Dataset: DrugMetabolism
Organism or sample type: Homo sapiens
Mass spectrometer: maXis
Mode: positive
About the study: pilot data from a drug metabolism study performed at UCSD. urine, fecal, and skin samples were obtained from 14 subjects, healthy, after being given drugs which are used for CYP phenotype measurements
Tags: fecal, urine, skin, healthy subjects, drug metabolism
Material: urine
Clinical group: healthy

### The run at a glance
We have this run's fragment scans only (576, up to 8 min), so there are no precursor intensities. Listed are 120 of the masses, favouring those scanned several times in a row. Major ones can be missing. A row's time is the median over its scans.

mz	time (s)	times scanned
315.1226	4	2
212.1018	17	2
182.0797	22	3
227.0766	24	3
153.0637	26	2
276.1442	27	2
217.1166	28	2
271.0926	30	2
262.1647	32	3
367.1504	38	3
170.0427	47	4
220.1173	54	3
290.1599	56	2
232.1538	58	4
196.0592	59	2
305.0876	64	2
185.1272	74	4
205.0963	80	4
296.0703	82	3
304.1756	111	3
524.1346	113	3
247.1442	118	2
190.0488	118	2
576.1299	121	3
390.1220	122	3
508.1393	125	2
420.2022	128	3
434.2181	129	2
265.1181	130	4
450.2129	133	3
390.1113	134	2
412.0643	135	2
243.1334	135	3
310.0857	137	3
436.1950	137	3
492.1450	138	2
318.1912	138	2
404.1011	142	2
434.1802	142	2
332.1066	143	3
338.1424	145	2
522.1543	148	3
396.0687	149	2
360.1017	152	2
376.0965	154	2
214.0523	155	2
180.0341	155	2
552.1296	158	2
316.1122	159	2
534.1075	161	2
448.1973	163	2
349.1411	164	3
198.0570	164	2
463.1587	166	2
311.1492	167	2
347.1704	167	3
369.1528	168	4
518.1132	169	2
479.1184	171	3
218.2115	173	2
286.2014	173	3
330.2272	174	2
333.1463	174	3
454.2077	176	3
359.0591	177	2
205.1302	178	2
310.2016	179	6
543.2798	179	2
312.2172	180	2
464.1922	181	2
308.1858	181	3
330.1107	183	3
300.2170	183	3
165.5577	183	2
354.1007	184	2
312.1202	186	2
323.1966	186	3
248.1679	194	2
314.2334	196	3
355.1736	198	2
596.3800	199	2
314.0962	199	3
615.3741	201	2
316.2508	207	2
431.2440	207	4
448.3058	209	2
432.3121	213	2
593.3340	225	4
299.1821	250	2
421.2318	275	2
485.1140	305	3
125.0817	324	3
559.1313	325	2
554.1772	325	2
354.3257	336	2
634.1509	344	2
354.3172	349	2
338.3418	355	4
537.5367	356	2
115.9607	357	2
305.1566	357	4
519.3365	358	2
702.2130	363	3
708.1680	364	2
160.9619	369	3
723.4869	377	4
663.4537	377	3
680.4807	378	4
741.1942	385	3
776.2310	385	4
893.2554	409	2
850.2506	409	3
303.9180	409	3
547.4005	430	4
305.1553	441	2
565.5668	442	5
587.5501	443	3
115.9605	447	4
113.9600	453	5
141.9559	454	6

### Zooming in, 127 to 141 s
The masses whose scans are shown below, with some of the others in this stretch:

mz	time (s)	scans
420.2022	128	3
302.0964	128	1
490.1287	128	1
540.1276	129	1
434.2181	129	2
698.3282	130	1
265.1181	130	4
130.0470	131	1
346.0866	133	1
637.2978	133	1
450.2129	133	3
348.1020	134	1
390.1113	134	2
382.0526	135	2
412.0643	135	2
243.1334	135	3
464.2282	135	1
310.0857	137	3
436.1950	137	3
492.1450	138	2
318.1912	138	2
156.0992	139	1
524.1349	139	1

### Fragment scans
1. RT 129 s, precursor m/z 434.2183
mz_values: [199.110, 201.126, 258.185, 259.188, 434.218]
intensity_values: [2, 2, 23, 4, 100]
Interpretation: [M+H]+ of C23H31NO7; a weak lead is dextrorphan O-glucuronide, CN1CCC23CCCCC2C1Cc1ccc(OC2OC(C(=O)O)C(O)C(O)C2O)cc13 or something close to it. Class: Morphinans.
Peak formulas, by exact mass: 199.110 = C14H15O+; 201.126 = C14H17O+; 258.185 = C17H24NO+ (loss of C6H8O6); 434.218 = precursor

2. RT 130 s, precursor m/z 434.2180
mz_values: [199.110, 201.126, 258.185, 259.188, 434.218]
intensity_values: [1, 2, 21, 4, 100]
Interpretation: [M+H]+ of C23H31NO7; a weak lead is dextrorphan O-glucuronide, CN1CCC23CCCCC2C1Cc1ccc(OC2OC(C(=O)O)C(O)C(O)C2O)cc13 or something close to it. Class: Morphinans.
Peak formulas, by exact mass: 199.110 = C14H15O+; 201.126 = C14H17O+; 258.185 = C17H24NO+ (loss of C6H8O6); 434.218 = precursor

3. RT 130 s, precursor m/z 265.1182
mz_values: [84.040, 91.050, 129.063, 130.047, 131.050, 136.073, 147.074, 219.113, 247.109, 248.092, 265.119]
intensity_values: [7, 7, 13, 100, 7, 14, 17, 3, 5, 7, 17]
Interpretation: [M+H]+ of C13H16N2O4: Phenylacetylglutamine, NC(=O)CCC(NC(=O)Cc1ccccc1)C(=O)O. Much of the strong signal is not assigned to this ion.

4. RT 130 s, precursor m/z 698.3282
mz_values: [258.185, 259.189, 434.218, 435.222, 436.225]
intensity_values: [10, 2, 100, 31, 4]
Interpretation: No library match. Candidate ion formulas, none certain: C34H53NO12P+ 0.28.

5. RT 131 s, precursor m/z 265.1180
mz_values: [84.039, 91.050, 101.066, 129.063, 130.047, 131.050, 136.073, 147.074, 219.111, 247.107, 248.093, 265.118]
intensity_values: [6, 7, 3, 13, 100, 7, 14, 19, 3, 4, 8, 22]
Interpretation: [M+H]+ of C13H16N2O4: Phenylacetylglutamine, NC(=O)CCC(NC(=O)Cc1ccccc1)C(=O)O. Much of the strong signal is not assigned to this ion.

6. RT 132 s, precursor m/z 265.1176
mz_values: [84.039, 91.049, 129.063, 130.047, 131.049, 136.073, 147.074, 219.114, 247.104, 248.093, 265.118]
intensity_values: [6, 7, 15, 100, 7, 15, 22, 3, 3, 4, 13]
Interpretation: [M+H]+ of C13H16N2O4: Phenylacetylglutamine, NC(=O)CCC(NC(=O)Cc1ccccc1)C(=O)O. Much of the strong signal is not assigned to this ion.

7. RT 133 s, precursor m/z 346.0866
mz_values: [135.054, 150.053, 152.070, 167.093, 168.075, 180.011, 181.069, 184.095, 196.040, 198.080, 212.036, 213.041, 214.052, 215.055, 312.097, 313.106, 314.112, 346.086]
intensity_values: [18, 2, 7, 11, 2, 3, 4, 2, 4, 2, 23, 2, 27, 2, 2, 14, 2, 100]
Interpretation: Ion C16H16N3O4S+, likely [M+H]+ of C16H15N3O4S; structure open. Class: Benzimidazoles. A better scan would help confirm this.
Candidates for C16H15N3O4S [M+H]+, with the chance of each: 0.17 COc1c(C(=O)O)cnc(CSc2nc3ccc(O)cc3[nH]2)c1C (in silico); 0.83 none of these
Peak formulas, by exact mass: 135.054 = C7H7N2O+; 150.053 = C8H8NO2+ (loss of C8H8N2O2S); 152.070 = C8H10NO2+ (loss of C8H6N2O2S); 168.075 = C7H10N3O2+ (loss of C9H6O2S); 180.011 = C8H6NO2S+ (loss of C8H10N2O2); 181.069 = C10H13OS+ (loss of C6H3N3O3); 212.036 = C9H10NO3S+ (loss of C7H6N2O); 214.052 = C9H12NO3S+ (loss of C7H4N2O); 312.097 = C16H14N3O4+ (loss of H2S); 314.112 = C16H16N3O4+ (loss of S); 346.086 = precursor

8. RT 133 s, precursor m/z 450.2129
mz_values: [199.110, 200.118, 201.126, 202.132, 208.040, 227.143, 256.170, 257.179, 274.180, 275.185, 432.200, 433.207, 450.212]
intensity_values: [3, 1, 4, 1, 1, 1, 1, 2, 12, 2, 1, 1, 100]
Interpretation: Ion C23H32NO8+, likely [M+H]+ of C23H31NO8; structure open.
Candidates for C23H31NO8 [M+H]+, with the chance of each: 0.11 C[N+]1([O-])CCC23CCCCC2C1Cc1ccc(OC2OC(C(=O)O)C(O)C(O)C2O)cc13 (in silico); 0.11 CN1CCC23CCCCC2C1C(O)c1ccc(OC2OC(C(=O)O)C(O)C(O)C2O)cc13; 0.78 none of these
Peak formulas, by exact mass: 199.110 = C14H15O+; 201.126 = C14H17O+; 227.143 = C16H19O+; 256.170 = C17H22NO+ (loss of C6H10O7); 274.180 = C17H24NO2+ (loss of C6H8O6); 432.200 = C23H30NO7+ (loss of H2O); 450.212 = precursor

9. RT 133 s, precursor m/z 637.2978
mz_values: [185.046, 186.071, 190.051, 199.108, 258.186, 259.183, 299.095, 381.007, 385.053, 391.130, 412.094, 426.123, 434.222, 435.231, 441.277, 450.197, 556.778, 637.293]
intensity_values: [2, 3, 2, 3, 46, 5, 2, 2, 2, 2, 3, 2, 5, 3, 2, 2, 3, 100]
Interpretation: Ion C31H45N2O12+, likely [M+H]+ of C31H44N2O12; structure open. Class: Morphinans. A better scan would help confirm this.
Peak formulas, by exact mass: 190.051 = C10H8NO3+; 199.108 = C9H15N2O3+; 258.186 = C17H24NO+; 299.095 = C10H19O10+; 381.007 = C15H9O12+; 385.053 = C14H13N2O11+; 391.130 = C15H23N2O10+; 434.222 = C16H36NO12+; 450.197 = C19H32NO11+ (loss of C12H13NO); 637.293 = precursor

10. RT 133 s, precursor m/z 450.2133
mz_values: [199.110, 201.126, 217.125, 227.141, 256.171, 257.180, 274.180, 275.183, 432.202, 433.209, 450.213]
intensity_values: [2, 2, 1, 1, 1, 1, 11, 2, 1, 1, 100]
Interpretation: Ion C23H32NO8+, likely [M+H]+ of C23H31NO8; structure open.
Candidates for C23H31NO8 [M+H]+, with the chance of each: 0.11 C[N+]1([O-])CCC23CCCCC2C1Cc1ccc(OC2OC(C(=O)O)C(O)C(O)C2O)cc13 (in silico); 0.11 CN1CCC23CCCCC2C1C(O)c1ccc(OC2OC(C(=O)O)C(O)C(O)C2O)cc13; 0.78 none of these
Peak formulas, by exact mass: 199.110 = C14H15O+; 201.126 = C14H17O+; 227.141 = C16H19O+; 274.180 = C17H24NO2+ (loss of C6H8O6); 432.202 = C23H30NO7+ (loss of H2O); 450.213 = precursor

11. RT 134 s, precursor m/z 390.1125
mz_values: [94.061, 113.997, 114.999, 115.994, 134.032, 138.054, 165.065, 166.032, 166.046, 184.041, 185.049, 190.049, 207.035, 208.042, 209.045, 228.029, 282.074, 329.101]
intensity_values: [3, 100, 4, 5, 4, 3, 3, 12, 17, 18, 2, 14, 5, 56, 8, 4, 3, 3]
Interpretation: Composition C18H20N3O5S+; not identified further. Class: Lactams.
Peak formulas, by exact mass: 166.032 = C8H8NOS+; 166.046 = C3H8N3O5+; 184.041 = C8H10NO2S+; 190.049 = C10H8NO3+; 208.042 = C10H10NO2S+ (loss of C8H10N2O3)

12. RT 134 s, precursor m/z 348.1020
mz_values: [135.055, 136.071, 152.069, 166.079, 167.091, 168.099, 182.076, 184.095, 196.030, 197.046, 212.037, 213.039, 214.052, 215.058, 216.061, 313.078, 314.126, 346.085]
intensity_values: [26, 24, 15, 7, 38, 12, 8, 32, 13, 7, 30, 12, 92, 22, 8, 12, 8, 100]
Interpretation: Ion C16H18N3O4S+, likely [M+H]+ of C16H17N3O4S; structure open. Class: Benzimidazoles.
Candidates for C16H17N3O4S [M+H]+, with the chance of each: 0.12 COc1c(CO)cnc(CS(=O)c2nc3ccc(O)cc3[nH]2)c1C (in silico); 0.88 none of these
Peak formulas, by exact mass: 135.055 = C7H7N2O+; 136.071 = C3H10N3O3+; 152.069 = C8H10NO2+ (loss of C8H8N2O2S); 184.095 = C9H14NO3+ (loss of C7H4N2OS); 212.037 = C9H10NO3S+ (loss of C7H8N2O); 214.052 = C9H12NO3S+ (loss of C7H6N2O)

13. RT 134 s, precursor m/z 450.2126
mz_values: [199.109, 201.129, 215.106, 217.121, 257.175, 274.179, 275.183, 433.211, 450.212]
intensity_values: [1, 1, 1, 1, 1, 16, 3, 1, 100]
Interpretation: Ion C23H32NO8+, likely [M+H]+ of C23H31NO8; structure open.
Candidates for C23H31NO8 [M+H]+, with the chance of each: 0.11 C[N+]1([O-])CCC23CCCCC2C1Cc1ccc(OC2OC(C(=O)O)C(O)C(O)C2O)cc13 (in silico); 0.11 CN1CCC23CCCCC2C1C(O)c1ccc(OC2OC(C(=O)O)C(O)C(O)C2O)cc13; 0.78 none of these
Peak formulas, by exact mass: 199.109 = C14H15O+; 215.106 = C14H15O2+; 217.121 = C14H17O2+; 274.179 = C17H24NO2+ (loss of C6H8O6); 450.212 = precursor

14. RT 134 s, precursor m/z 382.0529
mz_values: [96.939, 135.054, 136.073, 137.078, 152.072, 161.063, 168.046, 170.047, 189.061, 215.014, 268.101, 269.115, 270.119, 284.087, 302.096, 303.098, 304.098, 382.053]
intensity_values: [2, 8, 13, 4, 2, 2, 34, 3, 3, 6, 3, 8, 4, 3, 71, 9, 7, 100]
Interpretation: Ion C15H16N3O5S2+, likely [M+H]+ of C15H15N3O5S2; structure open. A better scan would help confirm this.
Candidates for C15H15N3O5S2 [M+H]+, with the chance of each: 0.11 COc1ccnc(CSc2nc3c(OS(=O)(=O)O)cccc3[nH]2)c1C (in silico); 0.03 COc1ccnc(CSc2nc3ccc(OS(=O)(=O)O)cc3[nH]2)c1C (in silico); 0.86 none of these
Peak formulas, by exact mass: 135.054 = C7H7N2O+; 168.046 = C8H10NOS+; 302.096 = C15H16N3O2S+ (loss of SO3); 382.053 = precursor

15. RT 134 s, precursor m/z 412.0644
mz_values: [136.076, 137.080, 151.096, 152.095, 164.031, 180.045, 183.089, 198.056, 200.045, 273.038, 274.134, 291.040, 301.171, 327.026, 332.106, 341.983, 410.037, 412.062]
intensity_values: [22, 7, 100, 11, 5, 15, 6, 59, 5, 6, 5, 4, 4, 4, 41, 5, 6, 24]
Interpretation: Ion C16H18N3O6S2+, likely [M+H]+ of C16H17N3O6S2; structure open.
Candidates for C16H17N3O6S2 [M+H]+, with the chance of each: 0.17 COc1c(C)cnc(CS(=O)c2nc3ccc(OS(=O)(=O)O)cc3[nH]2)c1C (in silico); 0.83 none of these
Peak formulas, by exact mass: 136.076 = C8H10NO+; 164.031 = C4H10N3S2+; 200.045 = C10H6N3O2+; 291.040 = C13H11N2O4S+ (loss of C3H7NO2S); 332.106 = C16H18N3O3S+ (loss of SO3); 341.983 = C11H8N3O6S2+ (loss of C5H10); 412.062 = precursor

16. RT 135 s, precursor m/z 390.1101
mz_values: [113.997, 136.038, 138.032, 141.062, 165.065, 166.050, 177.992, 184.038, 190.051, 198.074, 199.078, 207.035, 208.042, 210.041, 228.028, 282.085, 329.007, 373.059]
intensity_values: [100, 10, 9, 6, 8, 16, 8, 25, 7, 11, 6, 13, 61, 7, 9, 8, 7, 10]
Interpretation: Tentative composition C18H20N3O5S+. Class: Lactams.
Peak formulas, by exact mass: 136.038 = C7H6NO2+; 165.065 = C8H9N2O2+; 166.050 = C8H8NO3+; 198.074 = C9H12NO4+ (loss of C9H8N2OS); 199.078 = C10H15O2S+ (loss of C8H5N3O3); 208.042 = C10H10NO2S+ (loss of C8H10N2O3); 282.085 = C15H12N3O3+ (loss of C3H8O2S)

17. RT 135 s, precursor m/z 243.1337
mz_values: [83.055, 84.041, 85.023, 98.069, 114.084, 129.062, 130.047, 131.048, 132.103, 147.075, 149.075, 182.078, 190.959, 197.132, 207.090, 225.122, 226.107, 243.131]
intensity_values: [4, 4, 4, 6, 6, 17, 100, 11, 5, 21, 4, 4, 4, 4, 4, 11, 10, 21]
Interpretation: Ion C11H19N2O4+, likely [M+H]+ of C11H18N2O4; structure open. Much of the strong signal is not assigned to this ion.

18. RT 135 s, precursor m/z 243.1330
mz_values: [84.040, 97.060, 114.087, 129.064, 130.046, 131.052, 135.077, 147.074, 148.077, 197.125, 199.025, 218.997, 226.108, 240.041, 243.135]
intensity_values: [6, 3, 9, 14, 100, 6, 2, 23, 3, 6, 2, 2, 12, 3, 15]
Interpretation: Ion C11H19N2O4+, likely [M+H]+ of C11H18N2O4; structure open. Much of the strong signal is not assigned to this ion.

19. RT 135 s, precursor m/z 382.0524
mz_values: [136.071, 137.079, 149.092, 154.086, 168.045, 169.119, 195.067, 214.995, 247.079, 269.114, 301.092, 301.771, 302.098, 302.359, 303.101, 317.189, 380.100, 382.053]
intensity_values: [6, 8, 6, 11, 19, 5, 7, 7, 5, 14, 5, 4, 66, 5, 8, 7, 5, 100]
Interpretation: Tentative composition C15H16N3O5S2+.

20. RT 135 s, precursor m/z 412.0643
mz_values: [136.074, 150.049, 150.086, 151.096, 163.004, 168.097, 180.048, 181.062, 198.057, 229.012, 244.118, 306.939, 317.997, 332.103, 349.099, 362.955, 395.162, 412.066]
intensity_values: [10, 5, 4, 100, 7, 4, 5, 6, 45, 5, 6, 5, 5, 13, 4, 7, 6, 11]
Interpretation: Ion C16H18N3O6S2+, likely [M+H]+ of C16H17N3O6S2; structure open.

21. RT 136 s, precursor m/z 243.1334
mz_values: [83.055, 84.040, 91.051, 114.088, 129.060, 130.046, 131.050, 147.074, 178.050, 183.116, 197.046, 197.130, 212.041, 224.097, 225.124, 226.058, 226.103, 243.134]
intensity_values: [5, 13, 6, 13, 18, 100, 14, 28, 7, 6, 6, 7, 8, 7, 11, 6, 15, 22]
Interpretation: Tentative composition C11H19N2O4+. A better scan would help confirm this. Much of the strong signal is not assigned to this ion.

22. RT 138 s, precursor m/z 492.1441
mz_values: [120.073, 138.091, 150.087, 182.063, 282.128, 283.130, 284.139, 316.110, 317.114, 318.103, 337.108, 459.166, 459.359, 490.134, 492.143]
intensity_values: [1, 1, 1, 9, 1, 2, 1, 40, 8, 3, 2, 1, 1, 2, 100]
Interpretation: Tentative composition C22H26N3O8S+.
Candidates for C22H25N3O8S [M+H]+, with the chance of each: 0.17 COc1c(C)cnc(CSc2nc3ccc(OC4OC(C(=O)O)C(O)C(O)C4O)cc3[nH]2)c1C (in silico); 0.83 none of these
Peak formulas, by exact mass: 182.063 = C9H12NOS+; 316.110 = C16H18N3O2S+ (loss of C6H8O6); 318.103 = C19H16N3S+; 492.143 = precursor

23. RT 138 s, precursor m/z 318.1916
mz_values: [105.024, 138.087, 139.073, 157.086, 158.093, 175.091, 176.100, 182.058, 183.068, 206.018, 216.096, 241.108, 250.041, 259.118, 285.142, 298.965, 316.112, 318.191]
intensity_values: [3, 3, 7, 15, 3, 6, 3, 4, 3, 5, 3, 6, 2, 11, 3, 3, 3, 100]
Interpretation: Tentative composition C15H28NO6+. A better scan would help confirm this.

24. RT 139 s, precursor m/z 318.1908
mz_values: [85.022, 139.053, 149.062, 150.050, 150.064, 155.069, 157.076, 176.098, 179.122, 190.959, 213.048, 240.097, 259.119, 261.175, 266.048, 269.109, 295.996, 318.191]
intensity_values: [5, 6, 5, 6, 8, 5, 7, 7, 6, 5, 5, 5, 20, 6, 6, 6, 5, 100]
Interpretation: Tentative composition C15H28NO6+. A better scan would help confirm this.

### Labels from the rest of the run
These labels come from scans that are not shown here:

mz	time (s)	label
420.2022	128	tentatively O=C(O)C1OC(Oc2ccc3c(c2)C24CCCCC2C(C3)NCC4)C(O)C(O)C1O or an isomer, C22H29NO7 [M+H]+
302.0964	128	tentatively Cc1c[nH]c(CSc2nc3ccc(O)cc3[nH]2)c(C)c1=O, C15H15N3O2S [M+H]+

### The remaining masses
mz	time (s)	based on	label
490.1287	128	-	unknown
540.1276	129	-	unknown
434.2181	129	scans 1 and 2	tentatively dextrorphan O-glucuronide or an isomer, C23H31NO7 [M+H]+
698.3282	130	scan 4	unknown
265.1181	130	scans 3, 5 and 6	likely Phenylacetylglutamine, C13H16N2O4 [M+H]+ (the spectrum may be mixed)
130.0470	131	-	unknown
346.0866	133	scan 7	probably C16H15N3O4S [M+H]+
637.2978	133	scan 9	probably C31H44N2O12 [M+H]+
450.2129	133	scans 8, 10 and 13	probably C23H31NO8 [M+H]+
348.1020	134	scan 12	probably C16H17N3O4S [M+H]+
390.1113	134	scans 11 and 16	C18H20N3O5S+
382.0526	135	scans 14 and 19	probably C15H15N3O5S2 [M+H]+
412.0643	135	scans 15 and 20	probably C16H17N3O6S2 [M+H]+
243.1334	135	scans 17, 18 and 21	probably C11H18N2O4 [M+H]+ (the spectrum may be mixed)
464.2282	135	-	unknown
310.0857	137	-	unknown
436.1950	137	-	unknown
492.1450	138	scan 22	tentatively C22H26N3O8S+
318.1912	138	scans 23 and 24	tentatively C15H28NO6+
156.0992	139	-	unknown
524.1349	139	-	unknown